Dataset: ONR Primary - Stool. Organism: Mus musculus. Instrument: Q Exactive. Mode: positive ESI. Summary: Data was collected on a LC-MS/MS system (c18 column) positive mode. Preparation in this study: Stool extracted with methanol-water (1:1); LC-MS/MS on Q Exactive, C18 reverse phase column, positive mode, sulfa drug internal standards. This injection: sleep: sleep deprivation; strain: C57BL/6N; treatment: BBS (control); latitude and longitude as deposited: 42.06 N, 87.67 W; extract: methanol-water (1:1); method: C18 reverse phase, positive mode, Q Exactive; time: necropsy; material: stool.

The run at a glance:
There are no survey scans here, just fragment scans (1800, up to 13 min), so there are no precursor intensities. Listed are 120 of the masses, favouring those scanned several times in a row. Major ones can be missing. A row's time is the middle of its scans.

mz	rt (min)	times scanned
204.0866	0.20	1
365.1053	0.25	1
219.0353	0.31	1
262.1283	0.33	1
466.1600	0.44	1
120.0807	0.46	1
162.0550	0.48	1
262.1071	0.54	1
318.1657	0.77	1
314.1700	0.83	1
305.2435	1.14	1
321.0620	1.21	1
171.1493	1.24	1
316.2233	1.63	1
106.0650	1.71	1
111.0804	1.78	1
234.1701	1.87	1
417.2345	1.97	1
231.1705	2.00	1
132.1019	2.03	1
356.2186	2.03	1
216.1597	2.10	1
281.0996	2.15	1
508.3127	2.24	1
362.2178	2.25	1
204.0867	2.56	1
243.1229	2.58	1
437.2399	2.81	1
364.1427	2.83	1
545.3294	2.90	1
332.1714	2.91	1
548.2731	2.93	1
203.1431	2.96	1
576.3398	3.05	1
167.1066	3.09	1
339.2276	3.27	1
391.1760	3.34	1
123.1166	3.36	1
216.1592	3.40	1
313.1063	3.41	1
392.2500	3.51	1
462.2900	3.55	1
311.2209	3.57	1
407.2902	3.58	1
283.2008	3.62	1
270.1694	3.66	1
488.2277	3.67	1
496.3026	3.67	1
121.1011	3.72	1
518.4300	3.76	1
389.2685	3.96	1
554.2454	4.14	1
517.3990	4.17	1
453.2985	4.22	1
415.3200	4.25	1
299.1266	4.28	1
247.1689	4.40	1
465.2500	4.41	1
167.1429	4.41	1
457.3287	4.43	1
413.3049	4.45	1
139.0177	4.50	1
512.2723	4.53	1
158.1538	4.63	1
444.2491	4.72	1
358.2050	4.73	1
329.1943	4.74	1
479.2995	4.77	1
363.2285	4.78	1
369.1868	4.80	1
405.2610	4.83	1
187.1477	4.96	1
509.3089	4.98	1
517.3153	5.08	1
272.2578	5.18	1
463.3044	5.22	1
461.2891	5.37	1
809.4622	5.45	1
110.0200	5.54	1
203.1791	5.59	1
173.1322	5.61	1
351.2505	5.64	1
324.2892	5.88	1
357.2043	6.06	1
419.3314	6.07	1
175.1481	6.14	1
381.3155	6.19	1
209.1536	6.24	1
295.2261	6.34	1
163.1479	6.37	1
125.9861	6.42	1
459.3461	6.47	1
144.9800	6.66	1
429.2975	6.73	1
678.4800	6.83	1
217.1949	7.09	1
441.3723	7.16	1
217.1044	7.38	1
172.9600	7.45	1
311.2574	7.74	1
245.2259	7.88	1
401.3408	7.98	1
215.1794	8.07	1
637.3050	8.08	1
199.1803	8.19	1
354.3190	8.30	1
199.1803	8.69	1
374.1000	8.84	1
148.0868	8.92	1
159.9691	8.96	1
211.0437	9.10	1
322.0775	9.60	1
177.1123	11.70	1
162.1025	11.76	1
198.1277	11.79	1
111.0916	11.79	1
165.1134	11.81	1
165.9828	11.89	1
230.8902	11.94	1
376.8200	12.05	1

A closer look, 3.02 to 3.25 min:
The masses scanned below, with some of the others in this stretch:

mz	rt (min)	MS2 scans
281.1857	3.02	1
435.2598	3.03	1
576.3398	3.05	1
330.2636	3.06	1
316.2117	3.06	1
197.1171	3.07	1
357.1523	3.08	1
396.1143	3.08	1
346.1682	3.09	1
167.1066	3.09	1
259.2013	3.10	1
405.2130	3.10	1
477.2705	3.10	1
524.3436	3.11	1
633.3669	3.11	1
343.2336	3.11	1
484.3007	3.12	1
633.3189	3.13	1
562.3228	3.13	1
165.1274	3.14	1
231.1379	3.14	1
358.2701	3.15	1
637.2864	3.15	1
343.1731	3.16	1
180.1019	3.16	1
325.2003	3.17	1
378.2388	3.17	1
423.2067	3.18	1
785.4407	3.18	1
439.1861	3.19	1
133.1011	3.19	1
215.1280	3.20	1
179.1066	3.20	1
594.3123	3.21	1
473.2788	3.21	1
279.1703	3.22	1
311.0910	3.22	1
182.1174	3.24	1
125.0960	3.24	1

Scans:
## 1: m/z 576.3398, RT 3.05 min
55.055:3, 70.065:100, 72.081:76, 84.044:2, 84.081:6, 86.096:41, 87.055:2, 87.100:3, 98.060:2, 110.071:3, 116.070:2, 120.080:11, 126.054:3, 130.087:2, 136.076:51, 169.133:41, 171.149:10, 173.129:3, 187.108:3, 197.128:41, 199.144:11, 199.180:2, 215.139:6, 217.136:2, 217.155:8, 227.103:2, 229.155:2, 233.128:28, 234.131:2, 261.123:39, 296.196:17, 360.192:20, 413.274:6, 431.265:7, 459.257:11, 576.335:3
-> Ion C29H46N5O7+, likely [M+H]+ of C29H45N5O7; structure open. Likely class: Polypeptides.
Peak formulas, by exact mass:
- 70.065 C4H8N+
- 72.081 C4H10N+
- 84.081 C5H10N+
- 86.096 C5H12N+
- 120.080 C8H10N+
- 136.076 C8H10NO+
- 169.133 C9H17N2O+
- 171.149 C9H19N2O+
- 197.128 C10H17N2O2+
- 199.144 C10H19N2O2+
- 215.139 C10H19N2O3+
- 217.155 C10H21N2O3+
- 233.128 C13H17N2O2+
- 261.123 C14H17N2O3+
- 296.196 C15H26N3O3+
- 360.192 C19H26N3O4+
- 431.265 C23H35N4O4+
- 576.335 precursor
Structure candidates for C29H45N5O7 [M+H]+, most likely first:
- CC(C)C(NC(=O)C(NC(=O)C(NC(=O)C1CCCN1C(=O)C(N)Cc1ccc(O)cc1)C(C)C)C(C)C)C(=O)O (in silico) 0.22
- none of these 0.78

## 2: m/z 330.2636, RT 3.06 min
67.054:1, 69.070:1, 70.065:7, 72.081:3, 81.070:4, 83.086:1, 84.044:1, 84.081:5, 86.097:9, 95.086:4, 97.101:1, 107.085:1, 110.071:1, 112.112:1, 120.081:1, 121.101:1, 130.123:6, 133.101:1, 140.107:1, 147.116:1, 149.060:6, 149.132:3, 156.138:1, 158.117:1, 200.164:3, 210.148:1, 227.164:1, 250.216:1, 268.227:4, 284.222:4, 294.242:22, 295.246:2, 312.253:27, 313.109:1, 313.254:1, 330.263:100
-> Ion C18H36NO4+, likely [M+H]+ of C18H35NO4; structure open.
Peak formulas, by exact mass:
- 67.054 C5H7+
- 69.070 C5H9+
- 70.065 C4H8N+
- 72.081 C4H10N+
- 81.070 C6H9+
- 83.086 C6H11+
- 84.044 C4H6NO+
- 84.081 C5H10N+
- 86.097 C5H12N+
- 95.086 C7H11+
- 97.101 C7H13+
- 107.085 C8H11+
- 112.112 C7H14N+
- 120.081 C8H10N+
- 130.123 C7H16NO+
- 133.101 C10H13+
- 140.107 C8H14NO+
- 149.060 C9H9O2+
- 149.132 C11H17+
- 158.117 C8H16NO2+
- 200.164 C11H22NO2+
- 227.164 C13H23O3+
- 250.216 C16H28NO+
- 268.227 C16H30NO2+ (loss of C2H6O2)
- 284.222 C16H30NO3+ (loss of C2H6O)
- 294.242 C18H32NO2+ (loss of 2 H2O)
- 312.253 C18H34NO3+ (loss of H2O)
- 330.263 precursor
Structure candidates for C18H35NO4 [M+H]+, most likely first:
- CC1NC(CCCCCCCCCC(O)CC(=O)O)CCC1O 0.06
- CC(O)C1CCC(CCCCCCCCCC(O)CC(=O)O)N1 0.04
- none of these 0.90

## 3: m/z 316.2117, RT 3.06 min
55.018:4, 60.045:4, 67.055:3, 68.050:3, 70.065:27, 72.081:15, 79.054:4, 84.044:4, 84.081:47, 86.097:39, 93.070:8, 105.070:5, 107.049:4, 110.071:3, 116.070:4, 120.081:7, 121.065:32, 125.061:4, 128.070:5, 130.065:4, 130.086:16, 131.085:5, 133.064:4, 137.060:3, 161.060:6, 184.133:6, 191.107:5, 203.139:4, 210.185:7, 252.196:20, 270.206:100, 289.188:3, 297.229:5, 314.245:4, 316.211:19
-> Ion C16H30NO5+, likely [M+H]+ of C16H29NO5; structure open. Likely class: Carboxylic acids and derivatives.
Peak formulas, by exact mass:
- 70.065 C4H8N+
- 72.081 C4H10N+
- 79.054 C6H7+
- 84.081 C5H10N+
- 86.097 C5H12N+
- 93.070 C7H9+
- 105.070 C8H9+
- 107.049 C7H7O+
- 116.070 C5H10NO2+
- 120.081 C8H10N+
- 121.065 C8H9O+
- 128.070 C6H10NO2+
- 130.065 C9H8N+
- 130.086 C6H12NO2+
- 131.085 C10H11+
- 161.060 C10H9O2+
- 184.133 C10H18NO2+
- 210.185 C13H24NO+
- 252.196 C15H26NO2+ (loss of CH2O2 + H2O)
- 270.206 C15H28NO3+ (loss of CH2O2)
- 316.211 precursor

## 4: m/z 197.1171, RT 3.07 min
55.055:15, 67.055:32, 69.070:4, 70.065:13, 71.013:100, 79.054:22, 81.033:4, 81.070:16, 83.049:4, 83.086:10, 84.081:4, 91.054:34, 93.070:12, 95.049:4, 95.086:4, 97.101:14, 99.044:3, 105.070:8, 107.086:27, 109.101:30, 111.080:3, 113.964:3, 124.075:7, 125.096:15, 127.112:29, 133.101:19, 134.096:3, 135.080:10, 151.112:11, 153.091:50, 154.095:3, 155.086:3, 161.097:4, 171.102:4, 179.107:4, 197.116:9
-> Level 4: C11H17O3+.
Peak formulas, by exact mass:
- 55.055 C4H7+
- 67.055 C5H7+
- 69.070 C5H9+
- 71.013 C3H3O2+
- 79.054 C6H7+
- 81.033 C5H5O+
- 81.070 C6H9+
- 83.049 C5H7O+
- 83.086 C6H11+
- 91.054 C7H7+
- 93.070 C7H9+
- 95.086 C7H11+
- 97.101 C7H13+
- 105.070 C8H9+ (loss of C3H8O3)
- 107.086 C8H11+ (loss of C3H6O3)
- 109.101 C8H13+ (loss of C3H4O3)
- 125.096 C8H13O+ (loss of C3H4O2)
- 127.112 C8H15O+ (loss of C3H2O2)
- 133.101 C10H13+ (loss of CH2O2 + H2O)
- 135.080 C9H11O+ (loss of C2H6O2)
- 151.112 C10H15O+ (loss of CH2O2)
- 153.091 C9H13O2+ (loss of C2H4O)
- 171.102 C9H15O3+ (loss of C2H2)
- 197.116 precursor

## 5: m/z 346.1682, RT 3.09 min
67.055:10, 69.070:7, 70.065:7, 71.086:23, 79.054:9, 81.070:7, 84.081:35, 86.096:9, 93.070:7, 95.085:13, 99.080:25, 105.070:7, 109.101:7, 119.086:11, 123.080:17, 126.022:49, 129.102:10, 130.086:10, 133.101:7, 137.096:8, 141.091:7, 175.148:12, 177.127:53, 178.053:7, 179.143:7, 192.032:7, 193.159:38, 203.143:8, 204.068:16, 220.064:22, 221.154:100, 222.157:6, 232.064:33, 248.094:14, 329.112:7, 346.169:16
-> Ion formula C16H28NO5S+; adduct and structure open.
Peak formulas, by exact mass:
- 67.055 C5H7+
- 69.070 C5H9+
- 70.065 C4H8N+
- 71.086 C5H11+
- 79.054 C6H7+
- 81.070 C6H9+
- 84.081 C5H10N+
- 86.096 C5H12N+
- 93.070 C7H9+
- 95.085 C7H11+
- 99.080 C6H11O+
- 105.070 C8H9+
- 109.101 C8H13+
- 119.086 C9H11+
- 123.080 C8H11O+
- 126.022 C2H8NO3S+
- 130.086 C6H12NO2+
- 133.101 C10H13+
- 137.096 C9H13O+
- 141.091 C8H13O2+
- 175.148 C13H19+
- 177.127 C12H17O+
- 178.053 C6H12NO3S+
- 179.143 C12H19O+
- 192.032 C6H10NO4S+
- 193.159 C13H21O+
- 203.143 C14H19O+
- 204.068 C8H14NO3S+
- 220.064 C8H14NO4S+
- 221.154 C14H21O2+
- 232.064 C9H14NO4S+
- 248.094 C10H18NO4S+ (loss of C6H10O)
- 346.169 precursor

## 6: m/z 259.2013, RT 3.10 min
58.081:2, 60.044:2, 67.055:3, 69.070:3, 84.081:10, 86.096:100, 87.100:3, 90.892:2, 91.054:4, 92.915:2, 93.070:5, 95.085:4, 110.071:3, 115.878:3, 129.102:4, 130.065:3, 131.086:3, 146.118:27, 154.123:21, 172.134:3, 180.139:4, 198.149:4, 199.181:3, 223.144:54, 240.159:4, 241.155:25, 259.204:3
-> Ion C13H27N2O3+, likely [M+H]+ of C13H26N2O3; structure open.
Peak formulas, by exact mass:
- 84.081 C5H10N+
- 86.096 C5H12N+
- 93.070 C7H9+
- 146.118 C7H16NO2+
- 154.123 C9H16NO+
- 259.204 precursor

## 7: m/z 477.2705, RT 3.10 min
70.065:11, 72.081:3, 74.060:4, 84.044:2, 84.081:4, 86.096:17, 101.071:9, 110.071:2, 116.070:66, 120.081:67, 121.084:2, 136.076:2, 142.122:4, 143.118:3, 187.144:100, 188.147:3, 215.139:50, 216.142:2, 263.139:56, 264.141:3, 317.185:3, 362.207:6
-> Ion C24H37N4O6+, likely [M+H]+ of C24H36N4O6; structure open.
Peak formulas, by exact mass:
- 70.065 C4H8N+
- 74.060 C3H8NO+
- 86.096 C5H12N+
- 101.071 C4H9N2O+
- 116.070 C5H10NO2+
- 120.081 C8H10N+
- 187.144 C9H19N2O2+
- 215.139 C10H19N2O3+
- 263.139 C14H19N2O3+
- 362.207 C19H28N3O4+
Structure candidates for C24H36N4O6 [M+H]+, most likely first:
- CCC(C)C(NC(=O)C(N)C(C)O)C(=O)NC(Cc1ccccc1)C(=O)N1CCCC1C(=O)O (in silico) 0.19
- CC(C)CC(NC(=O)C(N)C(C)O)C(=O)NC(Cc1ccccc1)C(=O)N1CCCC1C(=O)O (in silico) 0.03
- none of these 0.78

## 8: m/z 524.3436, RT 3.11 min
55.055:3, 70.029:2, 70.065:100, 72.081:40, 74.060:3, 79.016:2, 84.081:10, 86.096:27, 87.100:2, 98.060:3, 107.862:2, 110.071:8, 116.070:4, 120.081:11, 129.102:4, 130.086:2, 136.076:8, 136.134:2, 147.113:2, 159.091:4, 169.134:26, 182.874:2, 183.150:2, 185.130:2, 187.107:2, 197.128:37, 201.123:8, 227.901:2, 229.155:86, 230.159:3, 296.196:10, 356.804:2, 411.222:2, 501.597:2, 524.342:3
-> Ion C26H46N5O6+, likely [M+H]+ of C26H45N5O6; structure open.
Peak formulas, by exact mass:
- 70.065 C4H8N+
- 72.081 C4H10N+
- 84.081 C5H10N+
- 86.096 C5H12N+
- 110.071 C5H8N3+
- 116.070 C5H10NO2+
- 120.081 C8H10N+
- 136.076 C8H10NO+
- 169.134 C9H17N2O+
- 197.128 C10H17N2O2+
- 201.123 C9H17N2O3+
- 229.155 C11H21N2O3+
- 296.196 C15H26N3O3+
- 524.342 precursor

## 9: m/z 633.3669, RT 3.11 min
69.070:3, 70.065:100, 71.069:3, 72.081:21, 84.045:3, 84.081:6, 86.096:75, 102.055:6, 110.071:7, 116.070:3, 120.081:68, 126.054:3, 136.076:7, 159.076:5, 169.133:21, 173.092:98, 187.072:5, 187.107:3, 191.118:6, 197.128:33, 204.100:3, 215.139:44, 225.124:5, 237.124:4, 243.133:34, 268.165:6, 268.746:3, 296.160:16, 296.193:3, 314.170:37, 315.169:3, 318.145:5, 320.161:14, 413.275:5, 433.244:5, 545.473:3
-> Small ions: 173.092 C7H13N2O3+, 169.133 C9H17N2O+, 136.076 C8H10NO+, 120.081 C8H10N+, 102.055 C4H8NO2+, 86.096 C5H12N+, 84.081 C5H10N+, 72.081 C4H10N+, 70.065 C4H8N+. Possible markers: 120.081 (phenylalanine immonium), 86.096 (leucine or isoleucine immonium), 70.065 (proline immonium).

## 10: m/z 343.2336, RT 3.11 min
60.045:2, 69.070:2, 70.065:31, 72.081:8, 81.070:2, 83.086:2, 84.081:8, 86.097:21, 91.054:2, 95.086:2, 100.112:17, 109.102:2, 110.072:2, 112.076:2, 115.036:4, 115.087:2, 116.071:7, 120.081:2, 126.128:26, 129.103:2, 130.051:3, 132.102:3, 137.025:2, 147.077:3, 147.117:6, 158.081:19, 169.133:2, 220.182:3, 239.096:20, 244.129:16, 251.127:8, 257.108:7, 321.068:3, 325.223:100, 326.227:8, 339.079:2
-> Ion C16H31N4O4+; neutral C16H30N4O4, RDBE 4; structure open.
Peak formulas, by exact mass:
- 70.065 C4H8N+
- 72.081 C4H10N+
- 84.081 C5H10N+
- 86.097 C5H12N+
- 100.112 C6H14N+
- 116.071 C5H10NO2+
- 126.128 C8H16N+
- 147.117 C11H15+
- 158.081 C7H12NO3+
- 244.129 C10H18N3O4+ (loss of C6H13N)
- 325.223 C16H29N4O3+ (loss of H2O)

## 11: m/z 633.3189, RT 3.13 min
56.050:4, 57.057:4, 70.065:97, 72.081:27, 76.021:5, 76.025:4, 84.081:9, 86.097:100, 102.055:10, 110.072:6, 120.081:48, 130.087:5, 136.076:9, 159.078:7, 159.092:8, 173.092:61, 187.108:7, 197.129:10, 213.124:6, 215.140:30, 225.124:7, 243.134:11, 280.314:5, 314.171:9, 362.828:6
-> Small ions: 173.092 C7H13N2O3+, 159.092 C10H11N2+, 136.076 C8H10NO+, 130.087 C6H12NO2+, 120.081 C8H10N+, 102.055 C4H8NO2+, 86.097 C5H12N+, 84.081 C5H10N+, 72.081 C4H10N+, 70.065 C4H8N+. Possible markers: 120.081 (phenylalanine immonium), 86.097 (leucine or isoleucine immonium), 70.065 (proline immonium).

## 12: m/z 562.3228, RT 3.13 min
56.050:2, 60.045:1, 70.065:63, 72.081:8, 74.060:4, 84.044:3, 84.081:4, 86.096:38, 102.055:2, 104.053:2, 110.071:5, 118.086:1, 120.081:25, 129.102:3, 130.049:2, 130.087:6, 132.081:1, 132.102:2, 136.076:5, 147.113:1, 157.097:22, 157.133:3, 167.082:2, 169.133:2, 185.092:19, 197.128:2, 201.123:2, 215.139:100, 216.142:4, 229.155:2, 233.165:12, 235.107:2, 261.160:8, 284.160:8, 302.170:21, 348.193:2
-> Ion formula C28H44N5O7+; adduct and structure open. Likely class: Polypeptides.
Peak formulas, by exact mass:
- 70.065 C4H8N+
- 72.081 C4H10N+
- 74.060 C3H8NO+
- 84.081 C5H10N+
- 86.096 C5H12N+
- 110.071 C5H8N3+
- 120.081 C8H10N+
- 130.087 C6H12NO2+
- 136.076 C8H10NO+
- 157.097 C7H13N2O2+
- 185.092 C8H13N2O3+
- 215.139 C10H19N2O3+
- 233.165 C14H21N2O+
- 261.160 C15H21N2O2+
- 284.160 C13H22N3O4+
- 302.170 C13H24N3O5+

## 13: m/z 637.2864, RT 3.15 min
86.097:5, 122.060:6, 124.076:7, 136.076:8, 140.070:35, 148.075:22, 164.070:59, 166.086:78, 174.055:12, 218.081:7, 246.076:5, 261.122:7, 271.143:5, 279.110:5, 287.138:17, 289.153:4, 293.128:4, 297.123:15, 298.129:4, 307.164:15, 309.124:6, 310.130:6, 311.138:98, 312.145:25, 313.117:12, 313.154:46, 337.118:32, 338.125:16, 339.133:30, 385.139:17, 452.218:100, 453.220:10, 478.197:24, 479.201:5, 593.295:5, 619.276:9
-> Ion C33H41N4O9+, likely [M+H]+ of C33H40N4O9; structure open.
Peak formulas, by exact mass:
- 86.097 C5H12N+
- 122.060 C7H8NO+
- 124.076 C7H10NO+
- 136.076 C8H10NO+
- 140.070 C7H10NO2+
- 148.075 C9H10NO+
- 164.070 C9H10NO2+
- 166.086 C9H12NO2+
- 174.055 C10H8NO2+
- 218.081 C12H12NO3+
- 246.076 C13H12NO4+
- 261.122 C14H17N2O3+
- 271.143 C16H19N2O2+
- 287.138 C16H19N2O3+
- 293.128 C18H17N2O2+
- 297.123 C17H17N2O3+
- 298.129 C14H20NO6+
- 307.164 C16H23N2O4+
- 309.124 C18H17N2O3+
- 310.130 C15H20NO6+
- 311.138 C18H19N2O3+
- 312.145 C15H22NO6+
- 313.117 C17H17N2O4+
- 313.154 C18H21N2O3+
- 337.118 C19H17N2O4+
- 338.125 C19H18N2O4+•
- 339.133 C19H19N2O4+
- 385.139 C20H21N2O6+
- 452.218 C25H30N3O5+
- 478.197 C26H28N3O6+
- 593.295 C32H41N4O7+ (loss of CO2)
- 619.276 C33H39N4O8+ (loss of H2O)
Structure candidates for C33H40N4O9 [M+H]+, most likely first:
- CC1=C(CCC(=O)O)C(=Cc2[nH]c(CC3NC(=O)C(C(O)CO)=C3C)c(C)c2CCC(=O)O)N=C1C=C1NC(=O)C(C)=C1CCO (in silico) 0.06
- Cc1c(C=O)[nH]c(Cc2[nH]c3c(c2C)C(=O)C(C(=O)O)C3c2[nH]c(CC3NC(=O)C(CO)C3C)c(C)c2CCC(=O)O)c1CCO (in silico) 0.05
- none of these 0.89

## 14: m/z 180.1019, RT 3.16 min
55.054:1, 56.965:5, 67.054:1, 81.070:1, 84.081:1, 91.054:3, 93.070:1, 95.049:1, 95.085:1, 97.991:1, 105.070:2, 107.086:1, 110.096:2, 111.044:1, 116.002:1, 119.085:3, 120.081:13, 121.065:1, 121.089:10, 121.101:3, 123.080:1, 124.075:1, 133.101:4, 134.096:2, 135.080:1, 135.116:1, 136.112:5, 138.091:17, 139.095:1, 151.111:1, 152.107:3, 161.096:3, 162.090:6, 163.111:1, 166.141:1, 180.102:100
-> Ion formula C10H14NO2+; adduct and structure open.
Peak formulas, by exact mass:
- 55.054 C4H7+
- 67.054 C5H7+
- 81.070 C6H9+ (loss of C4H5NO2)
- 84.081 C5H10N+ (loss of C5H4O2)
- 91.054 C7H7+ (loss of C3H7NO2)
- 93.070 C7H9+ (loss of C3H5NO2)
- 95.049 C6H7O+ (loss of C4H7NO)
- 95.085 C7H11+ (loss of C3H3NO2)
- 105.070 C8H9+ (loss of C2H5NO2)
- 107.086 C8H11+ (loss of C2H3NO2)
- 110.096 C7H12N+ (loss of C3H2O2)
- 119.085 C9H11+ (loss of CH3NO2)
- 120.081 C8H10N+ (loss of C2H4O2)
- 121.065 C8H9O+ (loss of C2H5NO)
- 121.089 C8H11N+•
- 121.101 C9H13+ (loss of CHNO2)
- 123.080 C8H11O+ (loss of C2H3NO)
- 124.075 C7H10NO+ (loss of C3H4O)
- 134.096 C9H12N+ (loss of CH2O2)
- 135.080 C9H11O+ (loss of CH3NO)
- 136.112 C9H14N+ (loss of CO2)
- 138.091 C8H12NO+ (loss of C2H2O)
- 152.107 C9H14NO+ (loss of CO)
- 162.090 C10H12NO+ (loss of H2O)
- 180.102 precursor

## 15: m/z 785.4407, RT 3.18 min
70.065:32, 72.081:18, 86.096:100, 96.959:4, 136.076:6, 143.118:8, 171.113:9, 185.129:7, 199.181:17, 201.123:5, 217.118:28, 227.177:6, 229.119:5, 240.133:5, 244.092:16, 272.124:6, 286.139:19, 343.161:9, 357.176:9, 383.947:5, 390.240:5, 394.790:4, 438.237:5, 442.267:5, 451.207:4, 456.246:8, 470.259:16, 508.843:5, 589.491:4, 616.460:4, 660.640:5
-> Small ions: 171.113 C8H15N2O2+, 143.118 C7H15N2O+, 136.076 C8H10NO+, 86.096 C5H12N+, 72.081 C4H10N+, 70.065 C4H8N+. Possible markers: 86.096 (leucine or isoleucine immonium), 70.065 (proline immonium).

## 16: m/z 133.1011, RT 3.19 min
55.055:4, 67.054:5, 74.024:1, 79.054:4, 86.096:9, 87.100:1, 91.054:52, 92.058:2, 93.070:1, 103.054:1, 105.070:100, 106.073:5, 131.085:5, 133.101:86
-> Ion formula C10H13+; adduct and structure open.
Peak formulas, by exact mass:
- 67.054 C5H7+ (loss of C5H6)
- 79.054 C6H7+ (loss of C4H6)
- 91.054 C7H7+ (loss of C3H6)
- 105.070 C8H9+ (loss of C2H4)
- 133.101 precursor

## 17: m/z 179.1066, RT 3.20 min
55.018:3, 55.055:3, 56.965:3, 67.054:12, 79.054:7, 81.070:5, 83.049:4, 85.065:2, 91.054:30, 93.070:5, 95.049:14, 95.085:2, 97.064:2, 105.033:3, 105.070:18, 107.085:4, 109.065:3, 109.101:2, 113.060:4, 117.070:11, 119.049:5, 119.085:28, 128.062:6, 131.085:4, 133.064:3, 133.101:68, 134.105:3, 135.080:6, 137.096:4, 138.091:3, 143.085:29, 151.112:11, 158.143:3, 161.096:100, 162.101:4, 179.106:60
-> Ion C11H15O2+, likely [M+H]+ of C11H14O2; structure open.
Peak formulas, by exact mass:
- 67.054 C5H7+
- 79.054 C6H7+
- 81.070 C6H9+ (loss of C5H6O2)
- 91.054 C7H7+ (loss of C4H8O2)
- 93.070 C7H9+ (loss of C4H6O2)
- 95.049 C6H7O+ (loss of C5H8O)
- 105.070 C8H9+ (loss of C3H6O2)
- 113.060 C6H9O2+ (loss of C5H6)
- 117.070 C9H9+ (loss of C2H6O2)
- 119.049 C8H7O+ (loss of C3H8O)
- 119.085 C9H11+ (loss of C2H4O2)
- 131.085 C10H11+ (loss of CH4O2)
- 133.101 C10H13+ (loss of CH2O2)
- 135.080 C9H11O+ (loss of C2H4O)
- 137.096 C9H13O+ (loss of C2H2O)
- 143.085 C11H11+ (loss of 2 H2O)
- 151.112 C10H15O+ (loss of CO)
- 161.096 C11H13O+ (loss of H2O)
- 179.106 precursor

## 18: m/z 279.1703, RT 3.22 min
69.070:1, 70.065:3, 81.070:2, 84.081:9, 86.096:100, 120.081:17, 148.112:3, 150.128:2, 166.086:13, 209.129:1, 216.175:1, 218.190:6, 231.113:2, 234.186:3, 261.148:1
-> Ion formula C15H23N2O3+; adduct and structure open. Likely class: Carboxylic acids and derivatives. May be an in-source fragment.
Peak formulas, by exact mass:
- 84.081 C5H10N+
- 86.096 C5H12N+
- 120.081 C8H10N+
- 166.086 C9H12NO2+

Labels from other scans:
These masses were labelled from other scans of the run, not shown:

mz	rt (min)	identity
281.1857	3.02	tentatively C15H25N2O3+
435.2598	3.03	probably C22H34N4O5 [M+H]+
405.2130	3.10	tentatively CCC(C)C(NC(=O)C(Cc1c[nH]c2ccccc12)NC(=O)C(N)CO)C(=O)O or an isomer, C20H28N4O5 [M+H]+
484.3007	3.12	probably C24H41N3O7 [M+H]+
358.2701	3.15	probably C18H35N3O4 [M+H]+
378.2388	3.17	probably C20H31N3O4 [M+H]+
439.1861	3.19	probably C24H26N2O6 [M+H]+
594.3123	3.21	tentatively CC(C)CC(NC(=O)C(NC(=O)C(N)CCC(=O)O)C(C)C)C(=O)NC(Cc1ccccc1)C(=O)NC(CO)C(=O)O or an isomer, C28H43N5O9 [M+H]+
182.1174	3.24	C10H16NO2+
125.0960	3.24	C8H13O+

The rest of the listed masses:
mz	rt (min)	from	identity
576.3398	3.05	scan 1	probably C29H45N5O7 [M+H]+
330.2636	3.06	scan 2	probably C18H35NO4 [M+H]+
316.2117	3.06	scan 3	probably C16H29NO5 [M+H]+
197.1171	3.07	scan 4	C11H17O3+
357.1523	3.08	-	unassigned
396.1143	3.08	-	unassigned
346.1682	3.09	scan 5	C16H28NO5S+
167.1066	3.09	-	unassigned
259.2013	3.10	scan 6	probably C13H26N2O3 [M+H]+
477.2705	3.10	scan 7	probably C24H36N4O6 [M+H]+
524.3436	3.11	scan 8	probably C26H45N5O6 [M+H]+
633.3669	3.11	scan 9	unassigned
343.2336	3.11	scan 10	C16H31N4O4+
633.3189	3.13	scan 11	unassigned
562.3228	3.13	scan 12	C28H44N5O7+
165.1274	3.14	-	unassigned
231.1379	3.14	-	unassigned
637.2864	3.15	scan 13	probably C33H40N4O9 [M+H]+
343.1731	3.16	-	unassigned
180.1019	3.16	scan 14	C10H14NO2+
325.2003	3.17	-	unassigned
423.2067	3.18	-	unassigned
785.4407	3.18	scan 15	unassigned
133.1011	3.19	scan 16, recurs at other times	C10H13+ (perhaps background, or a peak's tail)
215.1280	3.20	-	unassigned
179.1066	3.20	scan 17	probably C11H14O2 [M+H]+
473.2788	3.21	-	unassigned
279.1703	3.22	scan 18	C15H23N2O3+
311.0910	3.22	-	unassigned